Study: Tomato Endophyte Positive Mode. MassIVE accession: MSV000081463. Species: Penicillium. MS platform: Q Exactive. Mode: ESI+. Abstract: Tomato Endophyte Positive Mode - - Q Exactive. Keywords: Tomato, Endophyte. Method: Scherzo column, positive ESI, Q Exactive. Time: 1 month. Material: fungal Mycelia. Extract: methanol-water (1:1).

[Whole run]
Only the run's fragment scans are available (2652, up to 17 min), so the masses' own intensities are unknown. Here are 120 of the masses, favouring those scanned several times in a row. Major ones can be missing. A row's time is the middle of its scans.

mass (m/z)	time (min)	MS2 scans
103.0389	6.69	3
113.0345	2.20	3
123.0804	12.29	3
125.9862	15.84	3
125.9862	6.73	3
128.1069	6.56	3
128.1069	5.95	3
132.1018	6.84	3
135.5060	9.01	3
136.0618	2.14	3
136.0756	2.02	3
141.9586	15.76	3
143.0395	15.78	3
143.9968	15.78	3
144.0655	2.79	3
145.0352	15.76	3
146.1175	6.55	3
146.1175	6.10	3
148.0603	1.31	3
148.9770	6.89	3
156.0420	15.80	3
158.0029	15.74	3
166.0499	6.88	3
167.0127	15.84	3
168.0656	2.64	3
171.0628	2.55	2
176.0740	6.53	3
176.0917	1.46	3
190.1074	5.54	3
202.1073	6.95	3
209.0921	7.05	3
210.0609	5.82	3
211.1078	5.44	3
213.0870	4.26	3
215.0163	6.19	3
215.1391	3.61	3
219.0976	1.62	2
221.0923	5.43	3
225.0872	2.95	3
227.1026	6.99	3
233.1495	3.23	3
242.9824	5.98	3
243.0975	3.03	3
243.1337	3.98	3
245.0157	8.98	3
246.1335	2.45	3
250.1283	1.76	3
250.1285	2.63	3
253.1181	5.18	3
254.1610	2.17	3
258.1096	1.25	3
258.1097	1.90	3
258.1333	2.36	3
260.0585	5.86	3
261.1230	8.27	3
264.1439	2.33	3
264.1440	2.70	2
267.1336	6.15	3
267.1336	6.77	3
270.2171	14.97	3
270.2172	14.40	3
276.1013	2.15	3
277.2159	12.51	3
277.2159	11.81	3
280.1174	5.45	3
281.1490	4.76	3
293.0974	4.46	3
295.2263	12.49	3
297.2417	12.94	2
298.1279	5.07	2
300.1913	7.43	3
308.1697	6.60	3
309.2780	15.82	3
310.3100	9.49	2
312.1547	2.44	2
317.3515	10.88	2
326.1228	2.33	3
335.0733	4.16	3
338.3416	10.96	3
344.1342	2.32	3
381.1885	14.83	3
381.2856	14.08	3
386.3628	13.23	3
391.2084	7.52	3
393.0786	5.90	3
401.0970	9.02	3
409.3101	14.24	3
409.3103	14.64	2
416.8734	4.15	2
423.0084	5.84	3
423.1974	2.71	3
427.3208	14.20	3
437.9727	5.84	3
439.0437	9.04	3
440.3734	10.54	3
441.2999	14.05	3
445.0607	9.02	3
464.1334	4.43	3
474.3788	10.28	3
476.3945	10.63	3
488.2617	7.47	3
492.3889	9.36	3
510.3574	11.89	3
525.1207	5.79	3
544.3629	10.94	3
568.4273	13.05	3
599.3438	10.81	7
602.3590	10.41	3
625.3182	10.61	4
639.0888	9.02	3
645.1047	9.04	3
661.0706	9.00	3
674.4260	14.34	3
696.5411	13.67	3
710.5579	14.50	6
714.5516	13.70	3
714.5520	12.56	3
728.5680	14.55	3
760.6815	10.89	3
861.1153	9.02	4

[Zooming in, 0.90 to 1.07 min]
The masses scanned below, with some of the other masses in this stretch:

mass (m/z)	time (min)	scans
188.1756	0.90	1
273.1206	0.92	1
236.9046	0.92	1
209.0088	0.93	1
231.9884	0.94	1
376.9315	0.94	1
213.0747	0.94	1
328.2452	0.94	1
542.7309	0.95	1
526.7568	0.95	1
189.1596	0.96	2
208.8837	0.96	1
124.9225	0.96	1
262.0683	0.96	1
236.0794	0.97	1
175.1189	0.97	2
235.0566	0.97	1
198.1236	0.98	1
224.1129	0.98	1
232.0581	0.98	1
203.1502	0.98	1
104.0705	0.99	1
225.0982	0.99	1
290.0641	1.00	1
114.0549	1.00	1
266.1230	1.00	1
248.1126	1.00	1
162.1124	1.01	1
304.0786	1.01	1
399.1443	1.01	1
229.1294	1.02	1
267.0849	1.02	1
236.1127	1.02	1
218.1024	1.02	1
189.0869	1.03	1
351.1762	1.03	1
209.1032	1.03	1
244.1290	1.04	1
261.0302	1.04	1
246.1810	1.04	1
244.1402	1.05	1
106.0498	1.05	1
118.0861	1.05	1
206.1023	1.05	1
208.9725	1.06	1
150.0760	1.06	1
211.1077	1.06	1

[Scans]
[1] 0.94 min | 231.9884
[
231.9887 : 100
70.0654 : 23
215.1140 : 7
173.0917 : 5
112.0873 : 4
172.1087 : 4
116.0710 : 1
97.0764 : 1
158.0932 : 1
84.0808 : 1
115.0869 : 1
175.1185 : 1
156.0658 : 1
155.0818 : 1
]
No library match. No confident formula.

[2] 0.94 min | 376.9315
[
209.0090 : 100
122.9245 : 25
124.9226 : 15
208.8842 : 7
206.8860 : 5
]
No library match. Formula candidates: C12H7BrFO8+, score 0.19.

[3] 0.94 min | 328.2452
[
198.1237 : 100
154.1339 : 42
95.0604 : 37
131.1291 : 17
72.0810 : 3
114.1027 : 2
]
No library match. No confident formula. Low-mass fragments fit 131.1291 C5H15N4+, 95.0604 C5H7N2+.

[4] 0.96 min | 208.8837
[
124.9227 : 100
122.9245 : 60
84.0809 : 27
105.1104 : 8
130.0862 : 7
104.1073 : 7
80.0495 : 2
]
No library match. No confident formula.

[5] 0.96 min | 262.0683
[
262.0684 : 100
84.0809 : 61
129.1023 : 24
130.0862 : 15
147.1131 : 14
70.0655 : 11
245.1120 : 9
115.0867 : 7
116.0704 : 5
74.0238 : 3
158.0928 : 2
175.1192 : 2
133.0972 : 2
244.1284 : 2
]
C8H17KNO6+; most likely C8H17NO6 as [M+K]+. No structure assigned. Estimated probability 0.90. Class: Organooxygen compounds. This ion alone may not settle the call.
Peak formulas, by exact mass: 70.0655 C4H8N+ loss of C4H9KO6 | 74.0238 C2H4NO2+ loss of C6H13KO4 | 84.0809 C5H10N+ loss of C3H7KO6 | 116.0704 C5H10NO2+ loss of C3H7KO4 | 130.0862 C6H12NO2+ loss of C2H5KO4 | 262.0684 precursor

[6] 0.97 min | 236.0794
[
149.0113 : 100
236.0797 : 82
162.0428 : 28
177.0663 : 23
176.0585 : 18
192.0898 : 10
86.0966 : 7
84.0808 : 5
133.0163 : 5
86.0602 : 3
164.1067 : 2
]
The ion is C9H15KN3O2+. This ion alone may not settle the call. Estimated probability 0.93.
Peak formulas, by exact mass: 84.0808 C5H10N+ loss of C4H5KN2O2 | 86.0966 C5H12N+ loss of C4H3KN2O2 | 133.0163 C5H6KN2+ loss of C4H9NO2 | 149.0113 C5H6KN2O+ loss of C4H9NO | 162.0428 C6H9KN3+ loss of C3H6O2 | 176.0585 C7H11KN3+ loss of C2H4O2 | 192.0898 C8H15KN3+ loss of CO2 | 236.0797 precursor

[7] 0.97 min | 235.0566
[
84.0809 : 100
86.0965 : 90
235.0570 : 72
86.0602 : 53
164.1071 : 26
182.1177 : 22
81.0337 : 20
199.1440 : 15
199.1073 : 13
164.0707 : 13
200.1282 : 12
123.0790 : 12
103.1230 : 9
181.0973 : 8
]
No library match. Formula candidates: C8H15N2O2S2+, score 0.16. Low-mass fragments fit 81.0337 C5H5O+.

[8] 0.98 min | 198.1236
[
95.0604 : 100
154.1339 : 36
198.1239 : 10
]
The ion is C9H16N3O2+. Estimated probability 0.98.
Peak formulas, by exact mass: 95.0604 C5H7N2+ loss of C4H9NO2 | 154.1339 C8H16N3+ loss of CO2 | 198.1239 precursor
Structure candidates for C9H15N3O2 [M+H]+, most likely first: Hercynine, C[N+](C)(C)C(Cc1cnc[nH]1)C(=O)[O-] (0.33) | not listed (0.67)

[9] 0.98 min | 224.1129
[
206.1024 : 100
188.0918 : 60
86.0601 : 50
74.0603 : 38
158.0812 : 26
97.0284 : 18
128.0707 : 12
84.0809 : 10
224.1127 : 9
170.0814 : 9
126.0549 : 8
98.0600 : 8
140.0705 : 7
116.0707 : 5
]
Elutes with scan 5, and together they fit one molecule, C8H17NO6, as [M+K]+ there and [M+H]+ here. So this ion is probably C8H18NO6+.
Peak formulas, by exact mass: 74.0603 C3H8NO+ loss of C5H10O5 | 86.0601 C4H8NO+ loss of C4H10O5 | 97.0284 C5H5O2+ | 98.0600 C5H8NO+ | 116.0707 C5H10NO2+ loss of C3H8O4 | 126.0549 C6H8NO2+ | 128.0707 C6H10NO2+ | 140.0705 C7H10NO2+ | 158.0812 C7H12NO3+ | 170.0814 C8H12NO3+ loss of 3 H2O | 188.0918 C8H14NO4+ loss of 2 H2O | 206.1024 C8H16NO5+ loss of H2O | 224.1127 precursor

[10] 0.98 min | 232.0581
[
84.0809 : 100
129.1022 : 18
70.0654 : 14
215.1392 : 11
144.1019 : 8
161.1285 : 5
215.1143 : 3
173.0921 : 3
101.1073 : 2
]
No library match. Formula candidates: C5H15NO7P+, score 0.28. Low-mass fragments fit 70.0654 C4H8N+.

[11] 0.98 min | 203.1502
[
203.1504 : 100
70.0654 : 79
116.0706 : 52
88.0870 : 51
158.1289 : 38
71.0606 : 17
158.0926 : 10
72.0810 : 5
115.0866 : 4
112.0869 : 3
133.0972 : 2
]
Tentatively Symmetric dimethylarginine, CN=C(NC)NCCCC(N)C(=O)O (C8H18N4O2, [M+H]+). Estimated probability 0.53. Class: Carboxylic acids and derivatives.
Peak formulas, by exact mass: 70.0654 C4H8N+ loss of C4H11N3O2 | 71.0606 C3H7N2+ loss of C5H12N2O2 | 72.0810 C4H10N+ loss of C4H9N3O2 | 88.0870 C3H10N3+ loss of C5H9NO2 | 115.0866 C5H11N2O+ loss of C3H8N2O | 116.0706 C5H10NO2+ loss of C3H9N3 | 158.0926 C6H12N3O2+ loss of C2H7N | 158.1289 C7H16N3O+ loss of CH3NO | 203.1504 precursor
Structure candidates for C8H18N4O2 [M+H]+, most likely first: Symmetric dimethylarginine, CN=C(NC)NCCCC(N)C(=O)O (0.53) | N,N-dimethylarginine, [H]N=C(NCCCC(N)C(=O)O)N(C)C (0.12) | not listed (0.35)

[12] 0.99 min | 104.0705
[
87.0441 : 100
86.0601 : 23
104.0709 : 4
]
Likely gamma-Aminobutyric acid, NCCCC(=O)O (C4H9NO2, [M+H]+). Estimated probability 0.73.
Peak formulas, by exact mass: 86.0601 C4H8NO+ loss of H2O | 87.0441 C4H7O2+ loss of NH3 | 104.0709 precursor
Structure candidates for C4H9NO2 [M+H]+, most likely first: gamma-Aminobutyric acid, NCCCC(=O)O (0.73) | not listed (0.27)

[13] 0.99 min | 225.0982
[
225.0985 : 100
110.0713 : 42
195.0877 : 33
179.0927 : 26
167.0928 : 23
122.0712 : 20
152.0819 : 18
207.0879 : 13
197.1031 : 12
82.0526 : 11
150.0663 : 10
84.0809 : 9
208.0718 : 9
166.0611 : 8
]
The ion is C9H13N4O3+. Estimated probability 1.00. Class: Carboxylic acids and derivatives.
Peak formulas, by exact mass: 84.0809 C5H10N+ loss of C4H3N3O3 | 110.0713 C5H8N3+ loss of C4H5NO3 | 122.0712 C6H8N3+ loss of C3H5NO3 | 150.0663 C7H8N3O+ loss of C2H5NO2 | 152.0819 C7H10N3O+ loss of C2H3NO2 | 166.0611 C7H8N3O2+ loss of C2H5NO | 167.0928 C7H11N4O+ loss of C2H2O2 | 179.0927 C8H11N4O+ loss of CH2O2 | 195.0877 C8H11N4O2+ loss of CH2O | 197.1031 C8H13N4O2+ loss of CO | 207.0879 C9H11N4O2+ loss of H2O | 208.0718 C9H10N3O3+ loss of NH3 | 225.0985 precursor

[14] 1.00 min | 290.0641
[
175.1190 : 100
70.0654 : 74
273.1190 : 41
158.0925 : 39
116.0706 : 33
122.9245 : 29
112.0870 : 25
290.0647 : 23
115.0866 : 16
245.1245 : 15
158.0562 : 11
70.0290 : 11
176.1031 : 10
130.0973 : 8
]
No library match. No confident formula. Low-mass fragments fit 158.0925 C6H12N3O2+, 130.0973 C5H12N3O+, 116.0706 C5H10NO2+, 115.0866 C5H11N2O+, 112.0870 C5H10N3+, 70.0654 C4H8N+, 70.0290 C3H4NO+.

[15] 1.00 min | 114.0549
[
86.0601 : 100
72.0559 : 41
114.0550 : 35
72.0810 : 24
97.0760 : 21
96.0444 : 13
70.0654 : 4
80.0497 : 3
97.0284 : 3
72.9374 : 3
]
The ion is C5H8NO2+. Possibly formed in the source. Estimated probability 1.00.
Peak formulas, by exact mass: 70.0654 C4H8N+ loss of CO2 | 86.0601 C4H8NO+ loss of CO | 96.0444 C5H6NO+ loss of H2O | 114.0550 precursor

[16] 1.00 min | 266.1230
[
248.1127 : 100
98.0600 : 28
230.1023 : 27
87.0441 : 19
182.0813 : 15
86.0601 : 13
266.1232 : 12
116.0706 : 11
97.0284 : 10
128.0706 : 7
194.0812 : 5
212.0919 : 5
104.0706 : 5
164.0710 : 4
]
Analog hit: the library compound | O=CC(NCC(O)CO)C(O)C(O)C(O)CO | [M+H]+ | delta +12.0000 | +C. So [M+H]+ of C10H19NO7. Treat the relationship as a lead only.
Peak formulas, by exact mass: 86.0601 C4H8NO+ loss of C6H12O6 | 97.0284 C5H5O2+ | 98.0600 C5H8NO+ loss of C5H12O6 | 104.0706 C4H10NO2+ loss of C6H10O5 | 116.0706 C5H10NO2+ loss of C5H10O5 | 128.0706 C6H10NO2+ loss of C4H10O5 | 164.0710 C9H10NO2+ | 182.0813 C9H12NO3+ | 194.0812 C10H12NO3+ | 212.0919 C10H14NO4+ loss of 3 H2O | 230.1023 C10H16NO5+ loss of 2 H2O | 248.1127 C10H18NO6+ loss of H2O | 266.1232 precursor

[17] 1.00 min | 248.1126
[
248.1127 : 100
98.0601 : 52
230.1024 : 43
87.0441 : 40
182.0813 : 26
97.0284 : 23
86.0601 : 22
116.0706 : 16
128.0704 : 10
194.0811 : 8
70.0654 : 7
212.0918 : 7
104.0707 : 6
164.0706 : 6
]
Elutes with scan 16, and together they fit one molecule, C10H19NO7, as [M+H]+ there and [M+H-H2O]+ here. So this ion is probably C10H18NO6+.
Peak formulas, by exact mass: 70.0654 C4H8N+ loss of C6H10O6 | 86.0601 C4H8NO+ loss of C6H10O5 | 87.0441 C4H7O2+ loss of C6H11NO4 | 97.0284 C5H5O2+ loss of C5H13NO4 | 98.0601 C5H8NO+ loss of C5H10O5 | 104.0707 C4H10NO2+ loss of C6H8O4 | 116.0706 C5H10NO2+ loss of C5H8O4 | 128.0704 C6H10NO2+ loss of C4H8O4 | 164.0706 C9H10NO2+ | 182.0813 C9H12NO3+ | 194.0811 C10H12NO3+ loss of 3 H2O | 212.0918 C10H14NO4+ loss of 2 H2O | 230.1024 C10H16NO5+ loss of H2O | 248.1127 precursor

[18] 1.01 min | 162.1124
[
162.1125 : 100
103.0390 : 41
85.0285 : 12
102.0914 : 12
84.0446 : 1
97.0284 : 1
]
The ion is C7H16NO3+. Estimated probability 1.00.
Peak formulas, by exact mass: 85.0285 C4H5O2+ | 102.0914 C5H12NO+ loss of C2H4O2 | 103.0390 C4H7O3+ loss of C3H9N | 162.1125 precursor

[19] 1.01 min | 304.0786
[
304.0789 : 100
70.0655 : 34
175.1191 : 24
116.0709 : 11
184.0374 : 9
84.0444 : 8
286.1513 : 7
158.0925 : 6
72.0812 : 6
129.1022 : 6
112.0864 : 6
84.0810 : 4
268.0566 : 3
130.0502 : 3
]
Elutes with scan 16, and the two masses fit one molecule, C10H19NO7, as [M+H]+ there and [M+K]+ here. That would make the ion C10H19KNO7+.
Peak formulas, by exact mass: 70.0655 C4H8N+ | 72.0812 C4H10N+ | 84.0444 C4H6NO+ | 84.0810 C5H10N+ | 116.0709 C5H10NO2+ loss of C5H9KO5 | 130.0502 C5H8NO3+ loss of C5H11KO4 | 184.0374 C6H11KNO3+ loss of C4H8O4 | 304.0789 precursor

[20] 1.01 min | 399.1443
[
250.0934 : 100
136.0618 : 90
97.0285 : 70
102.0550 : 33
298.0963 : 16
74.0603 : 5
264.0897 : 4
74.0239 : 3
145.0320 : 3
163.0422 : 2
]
S-adenosyl-L-methionine, C15H22N6O5S, [M+H]+, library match (level 2). SMILES NC(CC[S+](C)CC1OC(n2cnc3c(N)ncnc32)C(O)C1O)C(=O)[O-]. Compound class: Nucleosides, nucleotides, and analogues > 5-deoxyribonucleosides.
Peak formulas, by exact mass: 97.0285 C5H5O2+ | 102.0550 C4H8NO2+ | 136.0618 C5H6N5+ protonated adenine | 250.0934 C10H12N5O3+ from *CC1OC(n2cnc3c(N)ncnc32)C(O)C1O | 298.0963 C11H16N5O3S+ loss of C4H7NO2

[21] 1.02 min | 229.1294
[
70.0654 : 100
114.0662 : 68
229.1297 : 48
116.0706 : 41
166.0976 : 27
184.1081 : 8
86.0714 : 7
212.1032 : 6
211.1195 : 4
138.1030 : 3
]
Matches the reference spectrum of N(delta)-(5-Methyl-4-oxo-2-imidazolin-2-yl)ornithine. Formula C9H16N4O3, ion [M+H]+, structure CC1N=C(NCCCC(N)C(=O)O)NC1=O. The spectrum does not separate it from Cc1[nH]c(NCCCC(N)C(=O)O)nc1O. Compound class: Organic acids and derivatives > Carboxylic acids and derivatives.
Peak formulas, by exact mass: 70.0654 C4H8N+ loss of C5H9N3O3 | 86.0714 C3H8N3+ loss of C6H9NO3 | 114.0662 C4H8N3O+ loss of C5H9NO2 | 116.0706 C5H10NO2+ loss of C4H7N3O | 166.0976 C8H12N3O+ loss of CH5NO2 | 184.1081 C8H14N3O2+ loss of CH3NO | 211.1195 C9H15N4O2+ loss of H2O | 212.1032 C9H14N3O3+ loss of NH3 | 229.1297 precursor

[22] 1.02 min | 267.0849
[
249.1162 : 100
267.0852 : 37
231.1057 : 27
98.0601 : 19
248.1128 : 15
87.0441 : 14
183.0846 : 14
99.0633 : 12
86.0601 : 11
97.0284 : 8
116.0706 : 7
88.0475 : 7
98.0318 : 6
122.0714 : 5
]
Elutes with scan 21, and together they fit one molecule, C9H16N4O3, as [M+H]+ there and [M+K]+ here. That would make the ion C9H16KN4O3+.

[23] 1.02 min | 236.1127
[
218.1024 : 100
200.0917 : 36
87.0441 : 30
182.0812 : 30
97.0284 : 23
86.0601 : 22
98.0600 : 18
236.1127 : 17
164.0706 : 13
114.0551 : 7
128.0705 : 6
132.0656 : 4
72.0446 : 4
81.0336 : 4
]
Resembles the [M+H]+ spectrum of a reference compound (CC(CO)NC(C=O)C(O)C(O)C(O)CO, m/z 238.1285); the precursor differs by -H2. So [M+H]+ of C9H17NO6. The formula is firmer than the structure.
Peak formulas, by exact mass: 72.0446 C3H6NO+ loss of C6H12O5 | 86.0601 C4H8NO+ loss of C5H10O5 | 97.0284 C5H5O2+ | 98.0600 C5H8NO+ loss of C4H10O5 | 114.0551 C5H8NO2+ loss of C4H10O4 | 128.0705 C6H10NO2+ loss of C3H8O4 | 164.0706 C9H10NO2+ | 182.0812 C9H12NO3+ loss of 3 H2O | 200.0917 C9H14NO4+ loss of 2 H2O | 218.1024 C9H16NO5+ loss of H2O | 236.1127 precursor

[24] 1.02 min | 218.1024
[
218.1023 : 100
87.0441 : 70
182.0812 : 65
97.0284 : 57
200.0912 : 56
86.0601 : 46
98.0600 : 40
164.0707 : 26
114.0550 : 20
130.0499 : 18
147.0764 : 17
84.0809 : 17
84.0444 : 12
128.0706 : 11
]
Elutes with scan 23, and together they fit one molecule, C9H17NO6, as [M+H]+ there and [M+H-H2O]+ here. So this ion is probably C9H16NO5+.
Peak formulas, by exact mass: 84.0444 C4H6NO+ loss of C5H10O4 | 84.0809 C5H10N+ loss of C4H6O5 | 86.0601 C4H8NO+ loss of C5H8O4 | 87.0441 C4H7O2+ loss of C5H9NO3 | 97.0284 C5H5O2+ loss of C4H11NO3 | 98.0600 C5H8NO+ loss of C4H8O4 | 114.0550 C5H8NO2+ loss of C4H8O3 | 128.0706 C6H10NO2+ loss of C3H6O3 | 130.0499 C5H8NO3+ loss of C4H8O2 | 164.0707 C9H10NO2+ loss of 3 H2O | 182.0812 C9H12NO3+ loss of 2 H2O | 200.0912 C9H14NO4+ loss of H2O | 218.1023 precursor

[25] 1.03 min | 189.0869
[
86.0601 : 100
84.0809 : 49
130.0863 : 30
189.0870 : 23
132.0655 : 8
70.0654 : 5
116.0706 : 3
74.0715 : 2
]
The ion is C7H13N2O4+. Estimated probability 1.00. Class: Carboxylic acids and derivatives.
Peak formulas, by exact mass: 70.0654 C4H8N+ loss of C3H5NO4 | 84.0809 C5H10N+ loss of C2H3NO4 | 86.0601 C4H8NO+ loss of C3H5NO3 | 130.0863 C6H12NO2+ loss of CHNO2 | 132.0655 C5H10NO3+ loss of C2H3NO | 189.0870 precursor

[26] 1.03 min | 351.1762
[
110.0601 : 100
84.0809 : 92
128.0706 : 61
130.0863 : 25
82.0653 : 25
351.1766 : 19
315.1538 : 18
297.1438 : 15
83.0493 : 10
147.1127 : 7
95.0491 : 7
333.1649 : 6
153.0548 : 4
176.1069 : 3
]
C14H27N2O8+; most likely C14H26N2O8 as [M+H]+. No structure assigned. Estimated probability 0.74.
Peak formulas, by exact mass: 82.0653 C5H8N+ | 83.0493 C5H7O+ | 84.0809 C5H10N+ | 95.0491 C6H7O+ | 110.0601 C6H8NO+ | 128.0706 C6H10NO2+ | 130.0863 C6H12NO2+ | 147.1127 C6H15N2O2+ | 153.0548 C8H9O3+ | 297.1438 C14H21N2O5+ loss of 3 H2O | 315.1538 C14H23N2O6+ loss of 2 H2O | 333.1649 C14H25N2O7+ loss of H2O | 351.1766 precursor

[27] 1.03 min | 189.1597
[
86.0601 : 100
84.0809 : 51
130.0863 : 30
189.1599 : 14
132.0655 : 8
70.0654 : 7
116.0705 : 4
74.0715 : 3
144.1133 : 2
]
The ion is C9H21N2O2+. Estimated probability 1.00.
Peak formulas, by exact mass: 70.0654 C4H8N+ loss of C5H13NO2 | 84.0809 C5H10N+ loss of C4H11NO2 | 86.0601 C4H8NO+ loss of C5H13NO | 130.0863 C6H12NO2+ loss of C3H9N | 189.1599 precursor

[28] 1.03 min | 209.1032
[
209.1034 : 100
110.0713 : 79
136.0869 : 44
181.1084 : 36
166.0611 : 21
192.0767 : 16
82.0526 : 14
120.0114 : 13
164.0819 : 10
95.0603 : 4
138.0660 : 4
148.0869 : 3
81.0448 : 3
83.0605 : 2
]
The ion is C9H13N4O2+. Estimated probability 1.00. Class: Carboxylic acids and derivatives.
Peak formulas, by exact mass: 95.0603 C5H7N2+ loss of C4H6N2O2 | 110.0713 C5H8N3+ loss of C4H5NO2 | 136.0869 C7H10N3+ loss of C2H3NO2 | 138.0660 C6H8N3O+ loss of C3H5NO | 164.0819 C8H10N3O+ loss of CH3NO | 166.0611 C7H8N3O2+ loss of C2H5N | 181.1084 C8H13N4O+ loss of CO | 192.0767 C9H10N3O2+ loss of NH3 | 209.1034 precursor

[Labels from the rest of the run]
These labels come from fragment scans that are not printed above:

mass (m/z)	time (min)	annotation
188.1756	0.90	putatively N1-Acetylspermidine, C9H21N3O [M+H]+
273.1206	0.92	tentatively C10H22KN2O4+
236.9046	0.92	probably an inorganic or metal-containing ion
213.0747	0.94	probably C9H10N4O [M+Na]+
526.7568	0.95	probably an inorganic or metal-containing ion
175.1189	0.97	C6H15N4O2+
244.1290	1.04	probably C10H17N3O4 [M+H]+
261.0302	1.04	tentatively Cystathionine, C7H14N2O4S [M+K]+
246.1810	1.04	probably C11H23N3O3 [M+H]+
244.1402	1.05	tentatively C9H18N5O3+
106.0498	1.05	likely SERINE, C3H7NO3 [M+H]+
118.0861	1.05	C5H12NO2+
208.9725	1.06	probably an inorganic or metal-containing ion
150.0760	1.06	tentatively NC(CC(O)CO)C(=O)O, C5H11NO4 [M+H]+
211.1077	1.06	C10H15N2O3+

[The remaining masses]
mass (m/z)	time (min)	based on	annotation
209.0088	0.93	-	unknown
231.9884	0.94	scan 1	unknown
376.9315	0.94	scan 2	unknown
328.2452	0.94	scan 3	unknown
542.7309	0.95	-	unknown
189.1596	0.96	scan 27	C9H21N2O2+
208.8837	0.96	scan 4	unknown
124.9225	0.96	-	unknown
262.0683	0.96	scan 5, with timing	probably [M+K]+ of the molecule that gives 224.1129 (C8H17NO6)
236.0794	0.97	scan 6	probably C9H15KN3O2+
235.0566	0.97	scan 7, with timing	probably [M+2Na-H]+ of the molecule that gives 213.0747 (C9H10N4O)
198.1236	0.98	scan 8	C9H16N3O2+
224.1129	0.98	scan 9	probably C8H17NO6 [M+H]+
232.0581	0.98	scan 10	unknown
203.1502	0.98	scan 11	tentatively Symmetric dimethylarginine, C8H18N4O2 [M+H]+
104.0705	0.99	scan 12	likely gamma-Aminobutyric acid, C4H9NO2 [M+H]+
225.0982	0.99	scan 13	C9H13N4O3+
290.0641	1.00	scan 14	unknown
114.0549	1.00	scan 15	C5H8NO2+
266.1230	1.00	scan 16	probably C10H19NO7 [M+H]+
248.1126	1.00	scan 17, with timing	probably [M+H-H2O]+ of the molecule that gives 266.1230 (C10H19NO7)
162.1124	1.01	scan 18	C7H16NO3+
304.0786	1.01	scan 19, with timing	probably [M+K]+ of the molecule that gives 266.1230 (C10H19NO7)
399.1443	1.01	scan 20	putatively S-adenosyl-L-methionine, C15H22N6O5S [M+H]+
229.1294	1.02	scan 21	putatively N(delta)-(5-Methyl-4-oxo-2-imidazolin-2-yl)ornithine or an isomer, C9H16N4O3 [M+H]+
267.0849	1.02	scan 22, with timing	probably [M+K]+ of the molecule that gives 229.1294 (C9H16N4O3)
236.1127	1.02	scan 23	probably C9H17NO6 [M+H]+
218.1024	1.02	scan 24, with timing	probably [M+H-H2O]+ of the molecule that gives 236.1127 (C9H17NO6)
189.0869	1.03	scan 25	C7H13N2O4+
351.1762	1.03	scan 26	probably C14H26N2O8 [M+H]+
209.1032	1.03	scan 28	C9H13N4O2+
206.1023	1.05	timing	probably [M+H-H2O]+ of the molecule that gives 224.1129 (C8H17NO6)

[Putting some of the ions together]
- At 0.94 min, 2 masses probably come from one molecule, C9H10N4O: 213.0747 [M+Na]+ and 235.0566 [M+2Na-H]+.
- At 0.98 min, 3 masses probably come from one molecule, C8H17NO6: 224.1129 [M+H]+, 262.0683 [M+K]+ and 206.1023 [M+H-H2O]+.
- At 1.00 min, 3 masses probably come from one molecule, C10H19NO7: 266.1230 [M+H]+, 304.0786 [M+K]+ and 248.1126 [M+H-H2O]+.
- At 1.02 min, 2 masses probably come from one molecule, putatively N(delta)-(5-Methyl-4-oxo-2-imidazolin-2-yl)ornithine or an isomer (C9H16N4O3): 229.1294 [M+H]+ and 267.0849 [M+K]+.
- At 1.02 min, 2 masses probably come from one molecule, C9H17NO6: 236.1127 [M+H]+ and 218.1024 [M+H-H2O]+.